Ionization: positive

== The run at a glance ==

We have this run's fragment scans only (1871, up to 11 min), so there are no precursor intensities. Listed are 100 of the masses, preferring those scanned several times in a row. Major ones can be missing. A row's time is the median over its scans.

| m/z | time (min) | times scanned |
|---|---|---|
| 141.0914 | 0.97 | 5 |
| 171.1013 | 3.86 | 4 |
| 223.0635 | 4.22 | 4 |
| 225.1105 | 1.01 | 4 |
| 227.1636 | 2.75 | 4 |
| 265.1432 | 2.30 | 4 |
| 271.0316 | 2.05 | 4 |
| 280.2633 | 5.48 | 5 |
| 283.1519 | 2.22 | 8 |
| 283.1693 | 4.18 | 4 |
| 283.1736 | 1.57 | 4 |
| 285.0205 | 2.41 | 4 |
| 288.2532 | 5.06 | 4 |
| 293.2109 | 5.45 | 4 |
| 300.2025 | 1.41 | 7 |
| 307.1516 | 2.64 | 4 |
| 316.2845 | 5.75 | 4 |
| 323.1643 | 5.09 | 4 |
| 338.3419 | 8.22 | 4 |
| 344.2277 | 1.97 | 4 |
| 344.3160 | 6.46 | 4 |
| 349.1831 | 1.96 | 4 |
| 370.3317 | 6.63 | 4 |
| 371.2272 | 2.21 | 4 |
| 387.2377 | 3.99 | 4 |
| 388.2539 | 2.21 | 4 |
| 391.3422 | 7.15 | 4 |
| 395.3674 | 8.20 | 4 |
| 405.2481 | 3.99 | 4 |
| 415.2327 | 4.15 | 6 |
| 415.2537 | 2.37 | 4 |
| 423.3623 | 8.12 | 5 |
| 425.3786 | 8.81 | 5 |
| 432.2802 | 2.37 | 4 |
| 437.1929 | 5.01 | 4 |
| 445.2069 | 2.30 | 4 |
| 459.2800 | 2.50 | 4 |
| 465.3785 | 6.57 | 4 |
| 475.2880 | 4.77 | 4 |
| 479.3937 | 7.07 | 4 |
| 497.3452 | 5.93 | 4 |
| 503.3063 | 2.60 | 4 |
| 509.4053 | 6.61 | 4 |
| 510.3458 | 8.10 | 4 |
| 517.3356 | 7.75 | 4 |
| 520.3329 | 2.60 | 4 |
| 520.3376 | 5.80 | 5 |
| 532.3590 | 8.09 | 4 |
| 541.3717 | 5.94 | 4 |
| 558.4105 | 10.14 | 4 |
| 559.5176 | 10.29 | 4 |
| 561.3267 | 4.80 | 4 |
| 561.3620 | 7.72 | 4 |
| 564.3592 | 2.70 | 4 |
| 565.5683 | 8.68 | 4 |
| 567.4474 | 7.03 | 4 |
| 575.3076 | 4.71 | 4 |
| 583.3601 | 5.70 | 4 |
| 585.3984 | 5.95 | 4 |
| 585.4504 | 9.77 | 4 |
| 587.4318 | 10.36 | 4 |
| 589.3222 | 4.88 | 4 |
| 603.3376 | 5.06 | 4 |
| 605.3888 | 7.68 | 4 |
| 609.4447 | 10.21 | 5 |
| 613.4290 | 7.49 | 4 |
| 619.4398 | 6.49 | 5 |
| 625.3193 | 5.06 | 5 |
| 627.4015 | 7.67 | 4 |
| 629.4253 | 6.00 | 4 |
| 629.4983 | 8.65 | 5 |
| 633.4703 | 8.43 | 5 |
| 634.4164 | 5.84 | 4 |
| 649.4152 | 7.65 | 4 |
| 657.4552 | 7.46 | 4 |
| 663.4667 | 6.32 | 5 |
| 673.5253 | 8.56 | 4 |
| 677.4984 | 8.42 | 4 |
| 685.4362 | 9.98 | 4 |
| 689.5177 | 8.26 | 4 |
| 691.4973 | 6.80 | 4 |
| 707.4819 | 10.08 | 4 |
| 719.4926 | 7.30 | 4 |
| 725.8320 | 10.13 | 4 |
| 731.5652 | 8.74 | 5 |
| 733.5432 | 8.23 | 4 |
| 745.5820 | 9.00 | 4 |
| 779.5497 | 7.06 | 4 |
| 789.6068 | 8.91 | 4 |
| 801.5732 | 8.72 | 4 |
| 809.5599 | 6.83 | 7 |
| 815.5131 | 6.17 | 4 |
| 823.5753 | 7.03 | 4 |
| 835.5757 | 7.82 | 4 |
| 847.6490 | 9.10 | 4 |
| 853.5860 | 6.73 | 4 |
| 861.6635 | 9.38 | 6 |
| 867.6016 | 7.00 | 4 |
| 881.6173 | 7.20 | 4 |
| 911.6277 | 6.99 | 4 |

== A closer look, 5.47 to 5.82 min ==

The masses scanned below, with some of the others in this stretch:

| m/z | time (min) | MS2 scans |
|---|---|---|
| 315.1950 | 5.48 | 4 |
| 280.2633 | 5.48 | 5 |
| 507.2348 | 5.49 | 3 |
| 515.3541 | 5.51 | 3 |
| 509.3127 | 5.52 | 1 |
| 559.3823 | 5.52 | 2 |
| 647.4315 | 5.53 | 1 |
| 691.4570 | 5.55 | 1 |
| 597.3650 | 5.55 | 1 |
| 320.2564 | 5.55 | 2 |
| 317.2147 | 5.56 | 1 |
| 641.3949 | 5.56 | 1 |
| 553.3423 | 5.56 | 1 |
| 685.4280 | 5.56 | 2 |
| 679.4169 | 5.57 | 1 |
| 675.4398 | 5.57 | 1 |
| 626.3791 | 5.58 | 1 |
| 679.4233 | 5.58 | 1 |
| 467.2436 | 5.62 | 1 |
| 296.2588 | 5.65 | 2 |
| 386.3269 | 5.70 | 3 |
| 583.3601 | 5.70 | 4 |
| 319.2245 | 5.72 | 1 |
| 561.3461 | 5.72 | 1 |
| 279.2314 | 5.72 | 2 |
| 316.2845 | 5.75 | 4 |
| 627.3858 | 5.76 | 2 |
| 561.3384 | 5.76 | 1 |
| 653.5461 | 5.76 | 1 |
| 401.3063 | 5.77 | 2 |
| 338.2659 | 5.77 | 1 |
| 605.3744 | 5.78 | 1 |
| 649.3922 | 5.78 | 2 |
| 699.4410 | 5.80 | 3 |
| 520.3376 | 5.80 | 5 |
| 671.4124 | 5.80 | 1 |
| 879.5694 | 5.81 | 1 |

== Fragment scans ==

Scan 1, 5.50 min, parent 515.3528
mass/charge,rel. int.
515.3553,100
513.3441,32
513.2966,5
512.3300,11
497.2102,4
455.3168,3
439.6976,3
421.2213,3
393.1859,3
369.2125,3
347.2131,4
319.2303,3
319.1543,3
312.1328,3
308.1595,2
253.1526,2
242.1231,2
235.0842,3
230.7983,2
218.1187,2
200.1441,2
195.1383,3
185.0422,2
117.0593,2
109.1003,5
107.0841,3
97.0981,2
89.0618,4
Small ions: 109.1003 C8H13+.

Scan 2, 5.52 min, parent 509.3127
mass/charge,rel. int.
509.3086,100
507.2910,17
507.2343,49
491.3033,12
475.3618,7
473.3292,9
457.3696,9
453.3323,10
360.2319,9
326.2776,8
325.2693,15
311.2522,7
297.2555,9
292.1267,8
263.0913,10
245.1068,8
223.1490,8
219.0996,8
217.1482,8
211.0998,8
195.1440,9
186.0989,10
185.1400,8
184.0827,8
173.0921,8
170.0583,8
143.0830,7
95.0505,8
Mass differences fit H2O to 491.3033. Small ions: 173.0921 C7H13N2O3+.

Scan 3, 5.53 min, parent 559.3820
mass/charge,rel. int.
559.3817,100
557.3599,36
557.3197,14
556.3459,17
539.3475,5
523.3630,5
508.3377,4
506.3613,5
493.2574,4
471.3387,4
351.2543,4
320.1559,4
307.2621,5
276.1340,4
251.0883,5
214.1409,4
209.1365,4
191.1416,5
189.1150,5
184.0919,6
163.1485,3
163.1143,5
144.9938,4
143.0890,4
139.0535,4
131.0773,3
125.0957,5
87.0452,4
Small ions: 163.1485 C12H19+.

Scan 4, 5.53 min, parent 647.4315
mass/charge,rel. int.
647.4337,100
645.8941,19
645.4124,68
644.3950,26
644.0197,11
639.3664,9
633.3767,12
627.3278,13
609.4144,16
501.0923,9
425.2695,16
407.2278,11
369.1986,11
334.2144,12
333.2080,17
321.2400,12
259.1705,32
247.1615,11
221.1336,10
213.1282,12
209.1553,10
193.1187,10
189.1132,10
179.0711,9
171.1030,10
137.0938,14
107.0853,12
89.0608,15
Small ions: 107.0853 C8H11+.

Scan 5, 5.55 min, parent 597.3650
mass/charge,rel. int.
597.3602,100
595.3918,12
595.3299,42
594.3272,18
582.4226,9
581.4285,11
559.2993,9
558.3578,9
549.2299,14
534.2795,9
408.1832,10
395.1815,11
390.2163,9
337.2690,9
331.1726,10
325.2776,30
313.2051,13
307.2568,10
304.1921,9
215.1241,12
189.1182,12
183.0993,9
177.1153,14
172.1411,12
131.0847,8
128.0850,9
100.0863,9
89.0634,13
Small ions: 131.0847 C10H11+, 100.0863 C4H10N3+.

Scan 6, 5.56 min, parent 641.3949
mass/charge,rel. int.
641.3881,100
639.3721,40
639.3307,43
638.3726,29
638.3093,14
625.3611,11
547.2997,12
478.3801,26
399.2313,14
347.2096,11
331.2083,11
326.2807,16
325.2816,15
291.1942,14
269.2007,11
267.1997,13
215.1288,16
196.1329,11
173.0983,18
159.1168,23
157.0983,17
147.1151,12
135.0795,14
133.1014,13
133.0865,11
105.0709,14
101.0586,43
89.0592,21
Small ions: 159.1168 C12H15+, 133.1014 C10H13+, 133.0865 C6H13O3+, 89.0592 C4H9O2+.

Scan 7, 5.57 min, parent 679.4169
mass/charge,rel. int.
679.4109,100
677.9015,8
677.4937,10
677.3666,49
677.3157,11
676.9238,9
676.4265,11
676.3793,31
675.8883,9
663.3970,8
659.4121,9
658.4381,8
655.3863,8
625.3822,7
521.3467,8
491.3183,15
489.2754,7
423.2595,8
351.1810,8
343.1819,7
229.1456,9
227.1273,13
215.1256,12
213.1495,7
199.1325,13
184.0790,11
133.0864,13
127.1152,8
Mass differences fit HF to 659.4121. Small ions: 133.0864 C6H13O3+.

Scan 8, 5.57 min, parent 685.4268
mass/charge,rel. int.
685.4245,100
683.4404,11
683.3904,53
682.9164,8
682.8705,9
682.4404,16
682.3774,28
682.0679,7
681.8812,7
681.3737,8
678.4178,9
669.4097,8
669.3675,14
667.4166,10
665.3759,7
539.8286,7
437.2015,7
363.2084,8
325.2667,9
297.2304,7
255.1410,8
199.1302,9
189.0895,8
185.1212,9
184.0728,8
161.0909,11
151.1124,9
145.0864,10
Mass differences fit H2O to 667.4166. Small ions: 145.0864 C7H13O3+.

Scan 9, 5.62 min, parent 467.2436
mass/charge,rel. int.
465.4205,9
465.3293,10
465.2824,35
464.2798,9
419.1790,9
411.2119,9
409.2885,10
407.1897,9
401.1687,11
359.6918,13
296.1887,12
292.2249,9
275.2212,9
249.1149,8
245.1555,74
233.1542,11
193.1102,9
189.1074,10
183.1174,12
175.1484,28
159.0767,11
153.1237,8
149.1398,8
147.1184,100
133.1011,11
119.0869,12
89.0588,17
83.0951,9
Small ions: 159.0767 C6H11N2O3+, 149.1398 C5H17N4O+, 133.1011 C10H13+.

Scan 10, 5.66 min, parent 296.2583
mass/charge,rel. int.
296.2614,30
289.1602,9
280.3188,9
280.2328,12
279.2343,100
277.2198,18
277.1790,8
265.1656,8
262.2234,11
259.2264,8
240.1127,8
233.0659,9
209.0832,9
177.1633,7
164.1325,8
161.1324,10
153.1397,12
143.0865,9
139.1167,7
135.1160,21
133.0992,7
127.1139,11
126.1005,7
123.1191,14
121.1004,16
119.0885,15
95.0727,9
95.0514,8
Composition C18H34NO2+; not identified further.

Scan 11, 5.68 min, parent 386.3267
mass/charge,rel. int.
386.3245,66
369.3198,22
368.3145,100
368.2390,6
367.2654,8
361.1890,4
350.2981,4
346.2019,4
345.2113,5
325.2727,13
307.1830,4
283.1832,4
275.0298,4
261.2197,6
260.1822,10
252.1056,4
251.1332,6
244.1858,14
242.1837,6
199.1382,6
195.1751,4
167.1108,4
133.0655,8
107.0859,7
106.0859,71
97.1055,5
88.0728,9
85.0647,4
Composition C22H44NO4+; not identified further. This scan alone may not settle the call. Confidence 0.96.
Annotated peaks:
85.0647 = C5H9O+
106.0859 = C4H12NO2+
107.0859 = C8H11+
133.0655 = C9H9O+
325.2727 = C20H37O3+ (C2H7NO lost)
368.3145 = C22H42NO3+ (H2O lost)
386.3245 = precursor

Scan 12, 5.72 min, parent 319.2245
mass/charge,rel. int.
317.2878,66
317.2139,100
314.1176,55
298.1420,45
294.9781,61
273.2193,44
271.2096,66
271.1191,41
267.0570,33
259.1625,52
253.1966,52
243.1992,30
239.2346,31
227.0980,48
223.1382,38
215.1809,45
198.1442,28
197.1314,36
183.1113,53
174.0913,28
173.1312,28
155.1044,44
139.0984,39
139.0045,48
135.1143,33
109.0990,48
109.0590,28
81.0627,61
Ion formula probably C18H32NaO3+. This scan alone may not settle the call.

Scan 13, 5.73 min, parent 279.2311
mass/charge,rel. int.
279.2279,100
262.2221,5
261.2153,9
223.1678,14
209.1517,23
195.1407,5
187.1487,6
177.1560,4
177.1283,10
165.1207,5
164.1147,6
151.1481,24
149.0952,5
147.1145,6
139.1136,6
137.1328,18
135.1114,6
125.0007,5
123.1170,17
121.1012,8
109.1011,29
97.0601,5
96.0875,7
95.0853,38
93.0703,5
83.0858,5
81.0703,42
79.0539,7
Mass differences fit C4H8 to 223.1678. Tentative formulas, best first: C18H31O2+ 0.65. If C18H31O2+: peaks explained: 151.1481 C11H19+, 149.0952 C10H13O+, 137.1328 C10H17+, 123.1170 C9H15+, 121.1012 C9H13+, 109.1011 C8H13+, 95.0853 C7H11+, 93.0703 C7H9+, 83.0858 C6H11+, 81.0703 C6H9+, 79.0539 C6H7+.

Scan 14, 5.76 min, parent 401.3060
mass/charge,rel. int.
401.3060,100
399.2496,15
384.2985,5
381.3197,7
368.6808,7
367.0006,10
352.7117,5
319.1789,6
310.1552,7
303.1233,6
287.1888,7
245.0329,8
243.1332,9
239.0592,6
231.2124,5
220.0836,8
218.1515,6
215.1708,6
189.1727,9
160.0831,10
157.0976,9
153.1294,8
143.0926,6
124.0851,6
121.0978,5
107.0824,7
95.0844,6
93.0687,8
Ion formula probably C26H41O3+. This scan alone may not settle the call.

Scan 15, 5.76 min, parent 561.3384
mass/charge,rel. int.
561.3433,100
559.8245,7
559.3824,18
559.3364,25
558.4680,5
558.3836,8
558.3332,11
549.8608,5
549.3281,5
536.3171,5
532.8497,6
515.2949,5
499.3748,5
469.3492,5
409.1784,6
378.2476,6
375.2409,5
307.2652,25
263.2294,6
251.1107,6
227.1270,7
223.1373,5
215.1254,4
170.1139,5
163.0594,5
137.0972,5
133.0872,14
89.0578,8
Mass differences fit C2H6O to 515.2949.

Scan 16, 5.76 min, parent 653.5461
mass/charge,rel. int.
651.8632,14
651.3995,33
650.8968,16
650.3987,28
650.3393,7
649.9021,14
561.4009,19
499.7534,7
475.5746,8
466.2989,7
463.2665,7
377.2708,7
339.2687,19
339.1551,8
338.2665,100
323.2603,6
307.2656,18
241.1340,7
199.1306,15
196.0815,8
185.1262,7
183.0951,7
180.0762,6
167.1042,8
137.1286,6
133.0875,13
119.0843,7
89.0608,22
Composition C36H74N2NaO6+; not identified further. This ion alone may not settle the call.

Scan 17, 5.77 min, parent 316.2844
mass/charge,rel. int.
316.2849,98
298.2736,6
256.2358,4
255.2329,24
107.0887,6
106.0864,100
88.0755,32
Likely N,N-bis(2-hydroxyethyl)tetradecanamide, CCCCCCCCCCCCCC(=O)N(CCO)CCO or a close isomer (C18H37NO3, [M+H]+). Confidence 0.73. Likely class: Fatty Acyls.
Annotated peaks:
88.0755 = C4H10NO+
106.0864 = C4H12NO2+
298.2736 = C18H36NO2+ (H2O lost)
316.2849 = precursor

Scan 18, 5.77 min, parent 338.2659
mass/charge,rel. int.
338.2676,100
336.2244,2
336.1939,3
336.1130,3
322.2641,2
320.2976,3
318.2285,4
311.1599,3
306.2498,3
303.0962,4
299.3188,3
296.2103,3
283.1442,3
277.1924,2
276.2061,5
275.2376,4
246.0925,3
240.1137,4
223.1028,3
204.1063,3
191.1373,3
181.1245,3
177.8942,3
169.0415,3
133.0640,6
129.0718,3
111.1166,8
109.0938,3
Comes out with scan 17, and together they fit one molecule, C18H37NO3, as [M+H]+ there and [M+Na]+ here. So this ion is probably C18H37NNaO3+.

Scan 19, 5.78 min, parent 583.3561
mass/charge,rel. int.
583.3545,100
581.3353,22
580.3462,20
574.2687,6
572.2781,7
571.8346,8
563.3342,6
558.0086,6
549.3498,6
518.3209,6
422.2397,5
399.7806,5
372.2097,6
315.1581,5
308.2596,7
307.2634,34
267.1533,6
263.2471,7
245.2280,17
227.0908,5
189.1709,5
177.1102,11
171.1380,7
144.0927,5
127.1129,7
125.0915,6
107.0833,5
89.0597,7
Small ions: 171.1380 C10H19O2+, 89.0597 C4H9O2+.

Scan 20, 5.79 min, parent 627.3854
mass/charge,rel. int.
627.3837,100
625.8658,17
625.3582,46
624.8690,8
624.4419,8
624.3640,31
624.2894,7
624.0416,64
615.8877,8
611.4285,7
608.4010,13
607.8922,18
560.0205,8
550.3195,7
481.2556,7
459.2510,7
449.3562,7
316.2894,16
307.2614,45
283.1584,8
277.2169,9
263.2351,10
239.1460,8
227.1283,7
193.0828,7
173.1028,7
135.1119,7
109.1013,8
Ion formula probably C35H56NaO8+. This scan alone may not settle the call.

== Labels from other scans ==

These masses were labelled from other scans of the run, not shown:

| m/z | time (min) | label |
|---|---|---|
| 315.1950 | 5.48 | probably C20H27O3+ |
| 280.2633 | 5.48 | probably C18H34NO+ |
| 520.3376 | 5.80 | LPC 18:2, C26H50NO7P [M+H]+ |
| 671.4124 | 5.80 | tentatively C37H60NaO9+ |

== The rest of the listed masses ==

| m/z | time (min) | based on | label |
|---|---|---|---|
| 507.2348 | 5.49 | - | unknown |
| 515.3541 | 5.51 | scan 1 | unknown |
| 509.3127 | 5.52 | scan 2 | unknown |
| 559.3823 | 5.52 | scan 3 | unknown |
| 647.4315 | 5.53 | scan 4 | unknown |
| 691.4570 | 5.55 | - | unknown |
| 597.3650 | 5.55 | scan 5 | unknown |
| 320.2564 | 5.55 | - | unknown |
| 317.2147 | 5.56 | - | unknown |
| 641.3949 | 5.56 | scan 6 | unknown |
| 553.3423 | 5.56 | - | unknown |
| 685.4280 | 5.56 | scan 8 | unknown |
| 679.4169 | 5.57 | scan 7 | unknown |
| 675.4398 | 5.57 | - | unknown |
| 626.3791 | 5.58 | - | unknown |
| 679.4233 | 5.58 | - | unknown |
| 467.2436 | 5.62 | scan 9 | unknown |
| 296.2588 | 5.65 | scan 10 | probably C18H34NO2+ |
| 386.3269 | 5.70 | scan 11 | probably C22H44NO4+ |
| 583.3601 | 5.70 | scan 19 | unknown |
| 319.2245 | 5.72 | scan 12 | tentatively C18H32NaO3+ |
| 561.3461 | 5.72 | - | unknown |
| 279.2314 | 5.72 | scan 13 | unknown |
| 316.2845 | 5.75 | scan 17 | likely N,N-bis(2-hydroxyethyl)tetradecanamide or an isomer, C18H37NO3 [M+H]+, usually a lab contaminant |
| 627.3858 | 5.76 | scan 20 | tentatively C35H56NaO8+ |
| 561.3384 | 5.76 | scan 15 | unknown |
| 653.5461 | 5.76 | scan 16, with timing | probably [2M+Na]+ of the molecule that gives 316.2845 (likely N,N-bis(2-hydroxyethyl)tetradecanamide or an isomer), usually a lab contaminant |
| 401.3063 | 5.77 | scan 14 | tentatively C26H41O3+ |
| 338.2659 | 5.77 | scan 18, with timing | probably [M+Na]+ of the molecule that gives 316.2845 (likely N,N-bis(2-hydroxyethyl)tetradecanamide or an isomer), usually a lab contaminant |
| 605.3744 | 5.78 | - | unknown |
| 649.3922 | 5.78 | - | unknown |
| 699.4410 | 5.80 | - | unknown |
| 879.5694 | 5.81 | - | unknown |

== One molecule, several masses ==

- At 5.75 min, 3 masses probably come from one molecule, likely N,N-bis(2-hydroxyethyl)tetradecanamide or an isomer (C18H37NO3), usually a lab contaminant: 316.2845 [M+H]+, 338.2659 [M+Na]+ and 653.5461 [2M+Na]+.